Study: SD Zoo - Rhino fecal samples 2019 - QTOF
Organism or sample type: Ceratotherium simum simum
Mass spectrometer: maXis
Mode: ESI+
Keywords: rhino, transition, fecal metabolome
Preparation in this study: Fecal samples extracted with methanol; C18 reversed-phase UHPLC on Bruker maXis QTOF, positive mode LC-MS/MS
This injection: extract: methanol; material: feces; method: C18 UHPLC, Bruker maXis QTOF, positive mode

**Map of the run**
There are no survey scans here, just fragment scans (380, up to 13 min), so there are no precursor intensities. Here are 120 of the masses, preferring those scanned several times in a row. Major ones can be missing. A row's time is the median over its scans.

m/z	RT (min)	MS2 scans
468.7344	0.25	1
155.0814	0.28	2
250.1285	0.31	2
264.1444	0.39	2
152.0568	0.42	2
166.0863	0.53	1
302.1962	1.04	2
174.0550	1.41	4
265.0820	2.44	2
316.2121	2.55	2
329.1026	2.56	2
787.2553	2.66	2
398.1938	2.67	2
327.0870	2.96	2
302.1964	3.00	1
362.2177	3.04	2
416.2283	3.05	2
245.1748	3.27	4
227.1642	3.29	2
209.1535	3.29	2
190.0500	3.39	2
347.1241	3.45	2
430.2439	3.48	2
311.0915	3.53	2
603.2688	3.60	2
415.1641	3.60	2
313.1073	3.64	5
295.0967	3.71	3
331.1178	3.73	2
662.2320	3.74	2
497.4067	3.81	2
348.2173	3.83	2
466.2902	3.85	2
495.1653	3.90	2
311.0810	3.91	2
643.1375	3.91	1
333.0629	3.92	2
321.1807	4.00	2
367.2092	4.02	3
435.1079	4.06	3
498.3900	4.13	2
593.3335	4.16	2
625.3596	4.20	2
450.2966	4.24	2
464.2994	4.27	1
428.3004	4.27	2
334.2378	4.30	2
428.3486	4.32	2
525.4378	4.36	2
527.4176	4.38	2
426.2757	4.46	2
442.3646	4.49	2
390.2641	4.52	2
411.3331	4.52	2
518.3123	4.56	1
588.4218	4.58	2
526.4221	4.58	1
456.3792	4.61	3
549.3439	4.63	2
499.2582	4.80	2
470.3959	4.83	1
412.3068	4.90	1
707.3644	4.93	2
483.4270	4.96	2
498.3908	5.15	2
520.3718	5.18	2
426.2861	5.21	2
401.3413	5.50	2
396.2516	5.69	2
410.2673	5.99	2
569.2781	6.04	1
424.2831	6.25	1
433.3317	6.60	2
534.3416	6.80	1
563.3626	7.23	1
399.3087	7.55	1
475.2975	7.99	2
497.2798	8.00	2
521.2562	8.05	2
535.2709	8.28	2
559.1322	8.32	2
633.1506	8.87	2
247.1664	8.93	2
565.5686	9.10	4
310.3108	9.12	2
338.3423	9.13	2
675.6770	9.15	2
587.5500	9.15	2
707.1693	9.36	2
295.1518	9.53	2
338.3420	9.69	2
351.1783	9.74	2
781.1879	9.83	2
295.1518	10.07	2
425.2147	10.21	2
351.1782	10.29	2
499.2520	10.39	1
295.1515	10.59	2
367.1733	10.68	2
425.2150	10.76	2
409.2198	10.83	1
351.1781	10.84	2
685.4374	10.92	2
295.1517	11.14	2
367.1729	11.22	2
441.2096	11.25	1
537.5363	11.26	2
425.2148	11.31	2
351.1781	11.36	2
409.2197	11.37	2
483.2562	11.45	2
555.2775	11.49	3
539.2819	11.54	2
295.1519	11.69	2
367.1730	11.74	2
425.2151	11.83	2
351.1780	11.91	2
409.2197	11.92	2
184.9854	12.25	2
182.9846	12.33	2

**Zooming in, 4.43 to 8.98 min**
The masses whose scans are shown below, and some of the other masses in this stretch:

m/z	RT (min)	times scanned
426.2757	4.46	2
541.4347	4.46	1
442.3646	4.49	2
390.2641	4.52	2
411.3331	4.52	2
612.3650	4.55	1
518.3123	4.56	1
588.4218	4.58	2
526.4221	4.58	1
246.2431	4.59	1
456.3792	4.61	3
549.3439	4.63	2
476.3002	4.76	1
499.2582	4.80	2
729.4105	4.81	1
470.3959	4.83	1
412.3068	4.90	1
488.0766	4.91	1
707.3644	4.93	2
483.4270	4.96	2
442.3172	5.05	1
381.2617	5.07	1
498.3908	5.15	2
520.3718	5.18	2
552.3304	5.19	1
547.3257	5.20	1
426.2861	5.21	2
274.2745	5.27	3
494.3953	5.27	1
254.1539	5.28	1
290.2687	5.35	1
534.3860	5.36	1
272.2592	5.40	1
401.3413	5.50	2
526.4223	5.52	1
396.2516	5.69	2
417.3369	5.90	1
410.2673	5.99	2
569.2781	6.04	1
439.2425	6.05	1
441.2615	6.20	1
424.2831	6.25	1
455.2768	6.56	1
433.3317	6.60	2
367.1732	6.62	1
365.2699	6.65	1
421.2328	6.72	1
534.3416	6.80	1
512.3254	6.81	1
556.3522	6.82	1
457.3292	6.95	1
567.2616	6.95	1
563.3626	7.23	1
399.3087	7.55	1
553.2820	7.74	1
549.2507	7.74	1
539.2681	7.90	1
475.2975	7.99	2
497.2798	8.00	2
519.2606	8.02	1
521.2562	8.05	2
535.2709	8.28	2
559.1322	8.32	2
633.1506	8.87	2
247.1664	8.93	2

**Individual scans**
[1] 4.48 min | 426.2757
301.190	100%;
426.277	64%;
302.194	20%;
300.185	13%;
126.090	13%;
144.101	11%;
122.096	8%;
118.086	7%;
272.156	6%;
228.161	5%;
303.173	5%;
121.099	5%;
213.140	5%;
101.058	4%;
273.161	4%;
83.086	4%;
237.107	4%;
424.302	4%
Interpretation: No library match. No formula scored well. Low-mass fragments fit 122.096 C8H12N+, 118.086 C5H12NO2+.

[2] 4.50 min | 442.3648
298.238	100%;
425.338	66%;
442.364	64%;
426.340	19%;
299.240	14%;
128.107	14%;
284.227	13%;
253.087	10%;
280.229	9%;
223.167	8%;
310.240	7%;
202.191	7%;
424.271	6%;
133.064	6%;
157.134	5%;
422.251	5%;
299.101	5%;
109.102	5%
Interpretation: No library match. Formula candidates: C24H48N3O4+ 0.96. Top candidate: [M+H]+ of C24H47N3O4. If C24H48N3O4+: assigned product ions: 425.338 C24H45N2O4+, 298.238 C17H32NO3+, 202.191 C10H24N3O+, 157.134 C8H17N2O+, 133.064 C9H9O+, 128.107 C7H14NO+. Precursor loses NH3 to 425.338.

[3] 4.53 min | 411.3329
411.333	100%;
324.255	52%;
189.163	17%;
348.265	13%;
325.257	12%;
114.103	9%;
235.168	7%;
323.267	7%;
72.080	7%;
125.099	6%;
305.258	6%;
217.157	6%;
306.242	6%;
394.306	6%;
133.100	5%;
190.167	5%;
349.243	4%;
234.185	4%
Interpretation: Ion formula C22H43N4O3+; adduct and structure open. This scan alone may not settle the call.
Annotated peaks:
- 411.333 precursor
- 394.306 C22H40N3O3+
- 348.265 C20H34N3O2+
- 324.255 C22H32N2+•
- 306.242 C19H32NO2+
- 305.258 C19H33N2O+
- 235.168 C13H21N3O+•
- 234.185 C15H24NO+
- 217.157 C13H19N3+•
- 189.163 C14H21+
- 114.103 C5H12N3+
- 72.080 C4H10N+

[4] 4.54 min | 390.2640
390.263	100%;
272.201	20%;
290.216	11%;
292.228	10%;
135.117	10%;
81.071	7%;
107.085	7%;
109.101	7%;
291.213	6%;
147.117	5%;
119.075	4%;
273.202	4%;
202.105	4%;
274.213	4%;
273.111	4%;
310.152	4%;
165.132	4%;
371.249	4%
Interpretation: Tentative composition C23H36NO4+.
Annotated peaks:
- 390.263 precursor
- 292.228 C18H30NO2+
- 272.201 C18H26NO+
- 147.117 C11H15+
- 135.117 C10H15+
- 109.101 C8H13+
- 107.085 C8H11+

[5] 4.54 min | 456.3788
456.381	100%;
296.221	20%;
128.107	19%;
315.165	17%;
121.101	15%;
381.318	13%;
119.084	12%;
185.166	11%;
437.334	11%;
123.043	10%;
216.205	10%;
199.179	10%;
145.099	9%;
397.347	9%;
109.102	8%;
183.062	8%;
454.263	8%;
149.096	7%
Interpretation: Ion formula C25H50N3O4+; adduct and structure open. This scan alone may not settle the call.

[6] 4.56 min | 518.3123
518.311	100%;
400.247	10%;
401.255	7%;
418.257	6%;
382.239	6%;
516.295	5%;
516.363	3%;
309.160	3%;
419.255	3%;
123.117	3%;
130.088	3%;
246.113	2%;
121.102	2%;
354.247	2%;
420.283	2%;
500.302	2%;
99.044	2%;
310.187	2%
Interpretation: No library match. No formula scored well. Precursor loses H2O to 500.302. Low-mass fragments fit 123.117 C9H15+, 121.102 C9H13+, 99.044 C5H7O2+.

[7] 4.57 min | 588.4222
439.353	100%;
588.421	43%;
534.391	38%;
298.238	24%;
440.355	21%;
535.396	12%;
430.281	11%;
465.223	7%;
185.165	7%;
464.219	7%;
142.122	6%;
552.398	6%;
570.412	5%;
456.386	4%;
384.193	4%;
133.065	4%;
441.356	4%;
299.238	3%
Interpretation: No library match. Formula candidates: C30H58N3O8+ 0.59. Top candidate: [M+H]+ of C30H57N3O8. If C30H58N3O8+: fragment formulas: 570.412 C30H56N3O7+, 552.398 C30H54N3O6+, 534.391 C30H52N3O5+, 439.353 C25H47N2O4+, 430.281 C22H40NO7+, 298.238 C17H32NO3+, 185.165 C10H21N2O+, 142.122 C8H16NO+. Precursor loses 3 H2O to 534.391.

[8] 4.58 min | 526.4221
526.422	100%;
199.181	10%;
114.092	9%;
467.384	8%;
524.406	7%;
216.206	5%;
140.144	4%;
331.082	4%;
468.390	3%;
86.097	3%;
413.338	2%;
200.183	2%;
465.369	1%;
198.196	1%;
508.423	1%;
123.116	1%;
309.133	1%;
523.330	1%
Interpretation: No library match. No formula scored well. Low-mass fragments fit 140.144 C9H18N+, 114.092 C6H12NO+, 86.097 C5H12N+. Often a marker: 86.097 (leucine or isoleucine immonium); isomers are possible.

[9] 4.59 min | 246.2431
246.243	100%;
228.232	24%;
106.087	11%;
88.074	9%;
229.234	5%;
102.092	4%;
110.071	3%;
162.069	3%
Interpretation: Ion formula C14H32NO2+; adduct and structure open. This scan alone may not settle the call.

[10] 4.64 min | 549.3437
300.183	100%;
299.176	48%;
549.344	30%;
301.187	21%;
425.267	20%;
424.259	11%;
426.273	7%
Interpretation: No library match. Formula candidates: C32H45N4O4+ 0.09.

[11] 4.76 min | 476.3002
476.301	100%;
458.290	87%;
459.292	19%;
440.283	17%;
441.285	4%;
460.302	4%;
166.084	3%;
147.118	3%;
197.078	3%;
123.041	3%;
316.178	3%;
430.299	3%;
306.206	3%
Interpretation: C27H42NO6+; most likely C27H41NO6 as [M+H]+. No structure assigned. This scan alone may not settle the call.
Annotated peaks:
- 476.301 precursor
- 458.290 C27H40NO5+

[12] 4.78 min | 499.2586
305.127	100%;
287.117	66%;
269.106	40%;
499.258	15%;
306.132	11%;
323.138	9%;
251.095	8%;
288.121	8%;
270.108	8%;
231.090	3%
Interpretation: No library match. Formula candidates: C23H39N4O6S+ 0.14.

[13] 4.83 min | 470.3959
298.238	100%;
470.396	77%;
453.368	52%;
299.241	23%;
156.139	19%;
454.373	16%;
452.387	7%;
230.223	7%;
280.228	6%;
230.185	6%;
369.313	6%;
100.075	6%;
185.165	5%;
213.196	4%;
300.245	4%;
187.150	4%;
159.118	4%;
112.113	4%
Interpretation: Tentative composition C26H52N3O4+.
Annotated peaks:
- 470.396 precursor
- 453.368 C26H49N2O4+
- 298.238 C17H32NO3+
- 280.228 C17H30NO2+
- 230.223 C12H28N3O+
- 230.185 C11H24N3O2+
- 213.196 C12H25N2O+
- 185.165 C10H21N2O+
- 156.139 C9H18NO+
- 100.075 C5H10NO+

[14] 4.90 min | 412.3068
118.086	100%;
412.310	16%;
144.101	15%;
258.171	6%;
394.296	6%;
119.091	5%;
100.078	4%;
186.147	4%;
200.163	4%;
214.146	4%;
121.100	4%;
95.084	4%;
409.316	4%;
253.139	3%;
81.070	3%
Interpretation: C23H42NO5+; most likely C23H41NO5 as [M+H]+. No structure assigned. This scan alone may not settle the call.
Annotated peaks:
- 412.310 precursor
- 394.296 C23H40NO4+
- 144.101 C7H14NO2+
- 118.086 C5H12NO2+

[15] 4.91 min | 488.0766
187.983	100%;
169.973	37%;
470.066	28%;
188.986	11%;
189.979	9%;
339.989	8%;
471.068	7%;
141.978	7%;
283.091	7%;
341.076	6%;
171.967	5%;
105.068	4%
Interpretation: Tentative composition C22H22N3O4S3+.
Annotated peaks:
- 470.066 C22H20N3O3S3+
- 341.076 C18H17N2OS2+
- 283.091 C16H15N2OS+
- 187.983 C6H6NO2S2+
- 169.973 C6H4NOS2+
- 141.978 C5H4NS2+

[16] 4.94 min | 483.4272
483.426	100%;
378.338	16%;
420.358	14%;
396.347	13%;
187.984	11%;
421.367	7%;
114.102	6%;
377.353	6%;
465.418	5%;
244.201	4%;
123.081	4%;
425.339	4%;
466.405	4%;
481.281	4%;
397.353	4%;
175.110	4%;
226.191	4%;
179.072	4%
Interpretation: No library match. No formula scored well. Precursor loses H2O to 465.418. Low-mass fragments fit 123.081 C8H11O+, 114.102 C5H12N3+.

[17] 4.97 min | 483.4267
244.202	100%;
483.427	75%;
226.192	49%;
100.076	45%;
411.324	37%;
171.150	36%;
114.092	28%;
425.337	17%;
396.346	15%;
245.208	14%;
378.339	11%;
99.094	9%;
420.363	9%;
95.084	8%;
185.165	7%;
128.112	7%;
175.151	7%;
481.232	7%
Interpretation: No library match. Formula candidates: C27H55N4O3+ 0.75. Top candidate: [M+H]+ of C27H54N4O3. If C27H55N4O3+: assigned ions: 396.346 C24H46NO3+, 244.202 C12H26N3O2+, 226.192 C12H24N3O+, 185.165 C10H21N2O+, 114.092 C6H12NO+, 100.076 C5H10NO+.

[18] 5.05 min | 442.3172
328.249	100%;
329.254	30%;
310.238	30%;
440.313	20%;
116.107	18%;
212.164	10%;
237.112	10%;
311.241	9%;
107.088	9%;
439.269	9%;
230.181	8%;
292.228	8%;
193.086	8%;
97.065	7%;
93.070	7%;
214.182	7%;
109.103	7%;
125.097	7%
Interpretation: Tentative composition C24H44NO6+.
Annotated peaks:
- 328.249 C18H34NO4+
- 310.238 C18H32NO3+
- 237.112 C13H17O4+
- 212.164 C12H22NO2+
- 193.086 C11H13O3+
- 125.097 C8H13O+
- 116.107 C6H14NO+
- 97.065 C6H9O+
- 93.070 C7H9+

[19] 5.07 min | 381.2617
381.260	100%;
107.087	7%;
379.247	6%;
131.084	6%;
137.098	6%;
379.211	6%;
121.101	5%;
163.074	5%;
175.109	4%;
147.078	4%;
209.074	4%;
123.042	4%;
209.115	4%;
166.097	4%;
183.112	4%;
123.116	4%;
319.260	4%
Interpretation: Tentative composition C23H35F2O2+. This scan alone may not settle the call.

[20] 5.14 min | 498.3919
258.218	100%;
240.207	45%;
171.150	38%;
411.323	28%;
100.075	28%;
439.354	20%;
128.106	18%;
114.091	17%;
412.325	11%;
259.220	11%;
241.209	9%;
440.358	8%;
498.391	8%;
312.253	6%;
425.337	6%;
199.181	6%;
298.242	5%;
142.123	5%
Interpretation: Tentative composition C27H52N3O5+.
Annotated peaks:
- 498.391 precursor
- 439.354 C25H47N2O4+
- 425.337 C24H45N2O4+
- 411.323 C26H41N3O+•
- 312.253 C18H34NO3+
- 258.218 C13H28N3O2+
- 240.207 C13H26N3O+
- 199.181 C11H23N2O+
- 142.123 C8H16NO+
- 128.106 C7H14NO+
- 114.091 C6H12NO+
- 100.075 C5H10NO+

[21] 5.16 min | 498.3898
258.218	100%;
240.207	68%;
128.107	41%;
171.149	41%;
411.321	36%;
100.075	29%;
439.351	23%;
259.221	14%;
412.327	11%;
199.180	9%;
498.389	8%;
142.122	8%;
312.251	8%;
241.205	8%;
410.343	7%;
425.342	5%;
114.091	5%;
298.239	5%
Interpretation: Tentative composition C27H52N3O5+.
Annotated peaks:
- 498.389 precursor
- 439.351 C25H47N2O4+
- 411.321 C23H43N2O4+
- 312.251 C18H34NO3+
- 240.207 C13H26N3O+
- 199.180 C11H23N2O+
- 171.149 C9H19N2O+
- 142.122 C8H16NO+
- 128.107 C7H14NO+
- 114.091 C6H12NO+
- 100.075 C5H10NO+

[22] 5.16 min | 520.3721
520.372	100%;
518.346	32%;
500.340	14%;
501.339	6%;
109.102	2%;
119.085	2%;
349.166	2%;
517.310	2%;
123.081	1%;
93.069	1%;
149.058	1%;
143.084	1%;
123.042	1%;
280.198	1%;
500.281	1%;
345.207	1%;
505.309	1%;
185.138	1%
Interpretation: Tentative composition C27H51N3NaO5+. Another ion of the same compound would help confirm this.

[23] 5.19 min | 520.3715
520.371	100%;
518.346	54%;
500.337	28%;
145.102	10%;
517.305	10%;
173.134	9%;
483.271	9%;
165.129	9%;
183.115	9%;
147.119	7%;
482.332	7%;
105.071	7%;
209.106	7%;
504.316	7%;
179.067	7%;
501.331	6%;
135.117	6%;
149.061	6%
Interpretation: Tentative composition C27H51N3NaO5+. Another ion of the same compound would help confirm this.

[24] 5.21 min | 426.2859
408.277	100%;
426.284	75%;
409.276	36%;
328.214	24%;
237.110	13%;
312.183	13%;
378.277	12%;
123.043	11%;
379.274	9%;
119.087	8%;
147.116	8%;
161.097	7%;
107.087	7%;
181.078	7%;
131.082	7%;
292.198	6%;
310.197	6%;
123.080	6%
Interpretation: Tentative composition C23H40NO6+.

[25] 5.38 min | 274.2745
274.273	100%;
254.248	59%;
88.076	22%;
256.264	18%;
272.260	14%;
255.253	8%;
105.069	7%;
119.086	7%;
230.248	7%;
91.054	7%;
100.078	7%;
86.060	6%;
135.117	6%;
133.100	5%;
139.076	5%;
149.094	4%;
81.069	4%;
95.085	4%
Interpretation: Ion formula C16H36NO2+; adduct and structure open.

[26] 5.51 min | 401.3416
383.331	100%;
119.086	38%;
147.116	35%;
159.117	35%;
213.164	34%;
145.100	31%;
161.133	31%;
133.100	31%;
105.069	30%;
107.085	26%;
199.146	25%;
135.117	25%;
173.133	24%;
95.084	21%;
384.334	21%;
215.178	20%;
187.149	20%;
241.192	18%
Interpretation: C27H45O2+; most likely C27H44O2 as [M+H]+. No structure assigned. Class: Steroids and steroid derivatives.
Chance of each structure:
- 5beta-cholestane-3alpha,7alpha,12alpha,26-tetrol, CC(CO)CCCC(C)C1CCC2C3C(O)CC4CC(O)CCC4(C)C3CC(O)C12C as [M+H-2H2O]+, p=0.09
- Colestolone, CC(C)CCCC(C)C1CC(=O)C2=C3CCC4CC(O)CCC4(C)C3CCC21C as [M+H]+, p=0.06
- cholesta-5,7-dien-3beta,25-diol, CC(CCCC(C)(C)O)C1CCC2C3=CC=C4CC(O)CCC4(C)C3CCC21C as [M+H]+, p=0.05
- not listed, p=0.80
Annotated peaks:
- 383.331 C27H43O+
- 215.178 C16H23+
- 213.164 C16H21+
- 159.117 C12H15+
- 147.116 C11H15+
- 145.100 C11H13+
- 135.117 C10H15+
- 133.100 C10H13+
- 119.086 C9H11+
- 107.085 C8H11+

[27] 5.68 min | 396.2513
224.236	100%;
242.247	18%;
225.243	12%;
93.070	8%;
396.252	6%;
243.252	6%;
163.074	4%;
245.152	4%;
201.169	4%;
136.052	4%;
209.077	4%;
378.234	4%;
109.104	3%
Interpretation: C18H39NO6P+; most likely C18H38NO6P as [M+H]+. No structure assigned.
Annotated peaks:
- 396.252 precursor
- 242.247 C15H32NO+
- 224.236 C15H30N+
- 93.070 C7H9+

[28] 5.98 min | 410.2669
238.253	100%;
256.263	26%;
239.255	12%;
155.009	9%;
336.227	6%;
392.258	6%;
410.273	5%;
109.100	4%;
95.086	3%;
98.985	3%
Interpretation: C19H41NO6P+; most likely C19H40NO6P as [M+H]+. No structure assigned. This scan alone may not settle the call.
Annotated peaks:
- 256.263 C16H34NO+
- 238.253 C16H32N+
- 155.009 C3H8O5P+

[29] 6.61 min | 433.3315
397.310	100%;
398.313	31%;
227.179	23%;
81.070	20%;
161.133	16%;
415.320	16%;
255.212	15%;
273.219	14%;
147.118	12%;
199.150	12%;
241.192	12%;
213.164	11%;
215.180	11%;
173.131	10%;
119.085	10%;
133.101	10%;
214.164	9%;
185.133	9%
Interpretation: Likely trihydroxycholestanoic acid, CC(CCCC(C)C1CCC2C3C(O)CC4CC(O)CCC4(C)C3CC(O)C12C)C(=O)O or a close isomer (C27H46O5, [M+H-H2O]+). Class: Steroids and steroid derivatives.
Chance of each structure:
- trihydroxycholestanoic acid, CC(CCCC(C)C1CCC2C3C(O)CC4CC(O)CCC4(C)C3CC(O)C12C)C(=O)O as [M+H-H2O]+, p=0.13
- 3beta,7alpha-Dihydroxy-5-cholestenoate, CC(CCCC(C)C1CCC2C3C(O)C=C4CC(O)CCC4(C)C3CCC12C)C(=O)O as [M+H]+, p=0.04
- 3beta,4beta-dihydroxycholest-5-en-26-oate, CC(CCCC(C)C1CCC2C3CC=C4C(O)C(O)CCC4(C)C3CCC12C)C(=O)O as [M+H]+, p=0.04
- not listed, p=0.79
Annotated peaks:
- 415.320 C27H43O3+
- 397.310 C27H41O2+
- 227.179 C17H23+
- 215.180 C16H23+
- 213.164 C16H21+
- 185.133 C14H17+
- 173.131 C13H17+
- 133.101 C10H13+
- 119.085 C9H11+
- 81.070 C6H9+

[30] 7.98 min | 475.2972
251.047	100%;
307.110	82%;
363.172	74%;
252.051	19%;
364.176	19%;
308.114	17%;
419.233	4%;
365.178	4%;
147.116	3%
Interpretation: [M+H]+ of C28H43O4P, probably bis(2,4-ditert-butylphenyl) hydrogen phosphate, CC(C)(C)c1ccc(OP(=O)(O)Oc2ccc(C(C)(C)C)cc2C(C)(C)C)c(C(C)(C)C)c1. Class: Organic phosphoric acids and derivatives.
Chance of each structure for C28H43O4P [M+H]+:
- bis(2,4-ditert-butylphenyl) hydrogen phosphate, CC(C)(C)c1ccc(OP(=O)(O)Oc2ccc(C(C)(C)C)cc2C(C)(C)C)c(C(C)(C)C)c1, p=0.70
- not listed, p=0.30
Annotated peaks:
- 419.233 C24H36O4P+
- 363.172 C20H28O4P+
- 307.110 C16H20O4P+
- 251.047 C12H12O4P+

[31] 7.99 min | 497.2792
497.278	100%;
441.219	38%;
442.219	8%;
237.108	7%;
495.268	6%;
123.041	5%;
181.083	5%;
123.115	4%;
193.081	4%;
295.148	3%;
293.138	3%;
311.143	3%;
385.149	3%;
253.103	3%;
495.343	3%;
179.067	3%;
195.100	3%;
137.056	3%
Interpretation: Elutes with scan 30, and together they fit one molecule, C28H43O4P, as [M+H]+ there and [M+Na]+ here. Without that clue: Tentative composition C24H41N4O5S+. This scan alone may not settle the call.

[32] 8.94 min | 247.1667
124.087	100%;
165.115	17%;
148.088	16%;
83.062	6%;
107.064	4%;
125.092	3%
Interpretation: Tentative composition C12H19N6+. This spectrum alone may not be enough to confirm it.
Annotated peaks:
- 148.088 C8H10N3+
- 124.087 C6H10N3+

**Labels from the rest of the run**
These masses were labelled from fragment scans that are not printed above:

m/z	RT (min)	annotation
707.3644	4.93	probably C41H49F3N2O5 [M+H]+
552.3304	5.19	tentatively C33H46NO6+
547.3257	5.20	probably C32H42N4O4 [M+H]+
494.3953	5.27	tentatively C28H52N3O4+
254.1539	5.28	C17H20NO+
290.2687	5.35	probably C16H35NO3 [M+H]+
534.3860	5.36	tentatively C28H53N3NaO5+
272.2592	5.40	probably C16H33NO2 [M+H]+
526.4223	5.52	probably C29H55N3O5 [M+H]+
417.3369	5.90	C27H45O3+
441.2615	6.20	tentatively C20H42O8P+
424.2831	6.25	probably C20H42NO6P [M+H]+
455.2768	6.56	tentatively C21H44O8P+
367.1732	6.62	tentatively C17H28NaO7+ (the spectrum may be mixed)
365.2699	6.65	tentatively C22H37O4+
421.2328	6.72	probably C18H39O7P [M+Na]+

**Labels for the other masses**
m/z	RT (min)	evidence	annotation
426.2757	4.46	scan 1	unlabelled
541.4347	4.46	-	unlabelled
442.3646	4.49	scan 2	unlabelled
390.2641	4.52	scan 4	tentatively C23H36NO4+
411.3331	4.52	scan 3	probably C22H43N4O3+
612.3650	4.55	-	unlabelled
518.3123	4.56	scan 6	unlabelled
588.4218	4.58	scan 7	unlabelled
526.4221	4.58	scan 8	unlabelled
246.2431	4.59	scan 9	probably C14H32NO2+
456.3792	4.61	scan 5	probably C25H50N3O4+
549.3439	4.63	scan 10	unlabelled
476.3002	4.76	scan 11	probably C27H41NO6 [M+H]+
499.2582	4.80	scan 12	unlabelled
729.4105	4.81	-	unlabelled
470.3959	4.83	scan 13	tentatively C26H52N3O4+
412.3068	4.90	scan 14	probably C23H41NO5 [M+H]+
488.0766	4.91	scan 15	tentatively C22H22N3O4S3+
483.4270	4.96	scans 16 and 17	unlabelled
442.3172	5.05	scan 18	tentatively C24H44NO6+
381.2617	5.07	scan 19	tentatively C23H35F2O2+
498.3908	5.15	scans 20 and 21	tentatively C27H52N3O5+
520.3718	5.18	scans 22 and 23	tentatively C27H51N3NaO5+
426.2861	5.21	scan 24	tentatively C23H40NO6+
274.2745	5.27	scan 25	probably C16H36NO2+
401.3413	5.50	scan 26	probably C27H44O2 [M+H]+
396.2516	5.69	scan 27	probably C18H38NO6P [M+H]+
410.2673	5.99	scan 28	probably C19H40NO6P [M+H]+
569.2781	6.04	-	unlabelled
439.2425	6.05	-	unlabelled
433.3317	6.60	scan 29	likely trihydroxycholestanoic acid or an isomer, C27H46O5 [M+H-H2O]+
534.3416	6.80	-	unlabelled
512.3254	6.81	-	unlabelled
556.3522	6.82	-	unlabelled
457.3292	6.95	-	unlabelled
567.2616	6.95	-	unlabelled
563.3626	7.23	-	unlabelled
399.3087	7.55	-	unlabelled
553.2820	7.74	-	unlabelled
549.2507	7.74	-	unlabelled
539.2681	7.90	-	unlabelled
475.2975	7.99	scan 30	likely bis(2,4-ditert-butylphenyl) hydrogen phosphate, C28H43O4P [M+H]+, usually a lab contaminant
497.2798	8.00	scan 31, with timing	tentatively C24H41N4O5S+, though it may just be [M+Na]+ of the molecule that gives 475.2975 (C28H43O4P), usually a lab contaminant
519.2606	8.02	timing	probably [M+2Na-H]+ of the molecule that gives 475.2975 (C28H43O4P), usually a lab contaminant
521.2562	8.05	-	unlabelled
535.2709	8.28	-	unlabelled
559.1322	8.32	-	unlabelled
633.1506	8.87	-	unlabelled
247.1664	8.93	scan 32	tentatively C12H19N6+

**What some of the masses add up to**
- At 7.99 min, 2 masses probably come from one molecule, likely bis(2,4-ditert-butylphenyl) hydrogen phosphate (C28H43O4P), usually a lab contaminant: 475.2975 [M+H]+ and 519.2606 [M+2Na-H]+.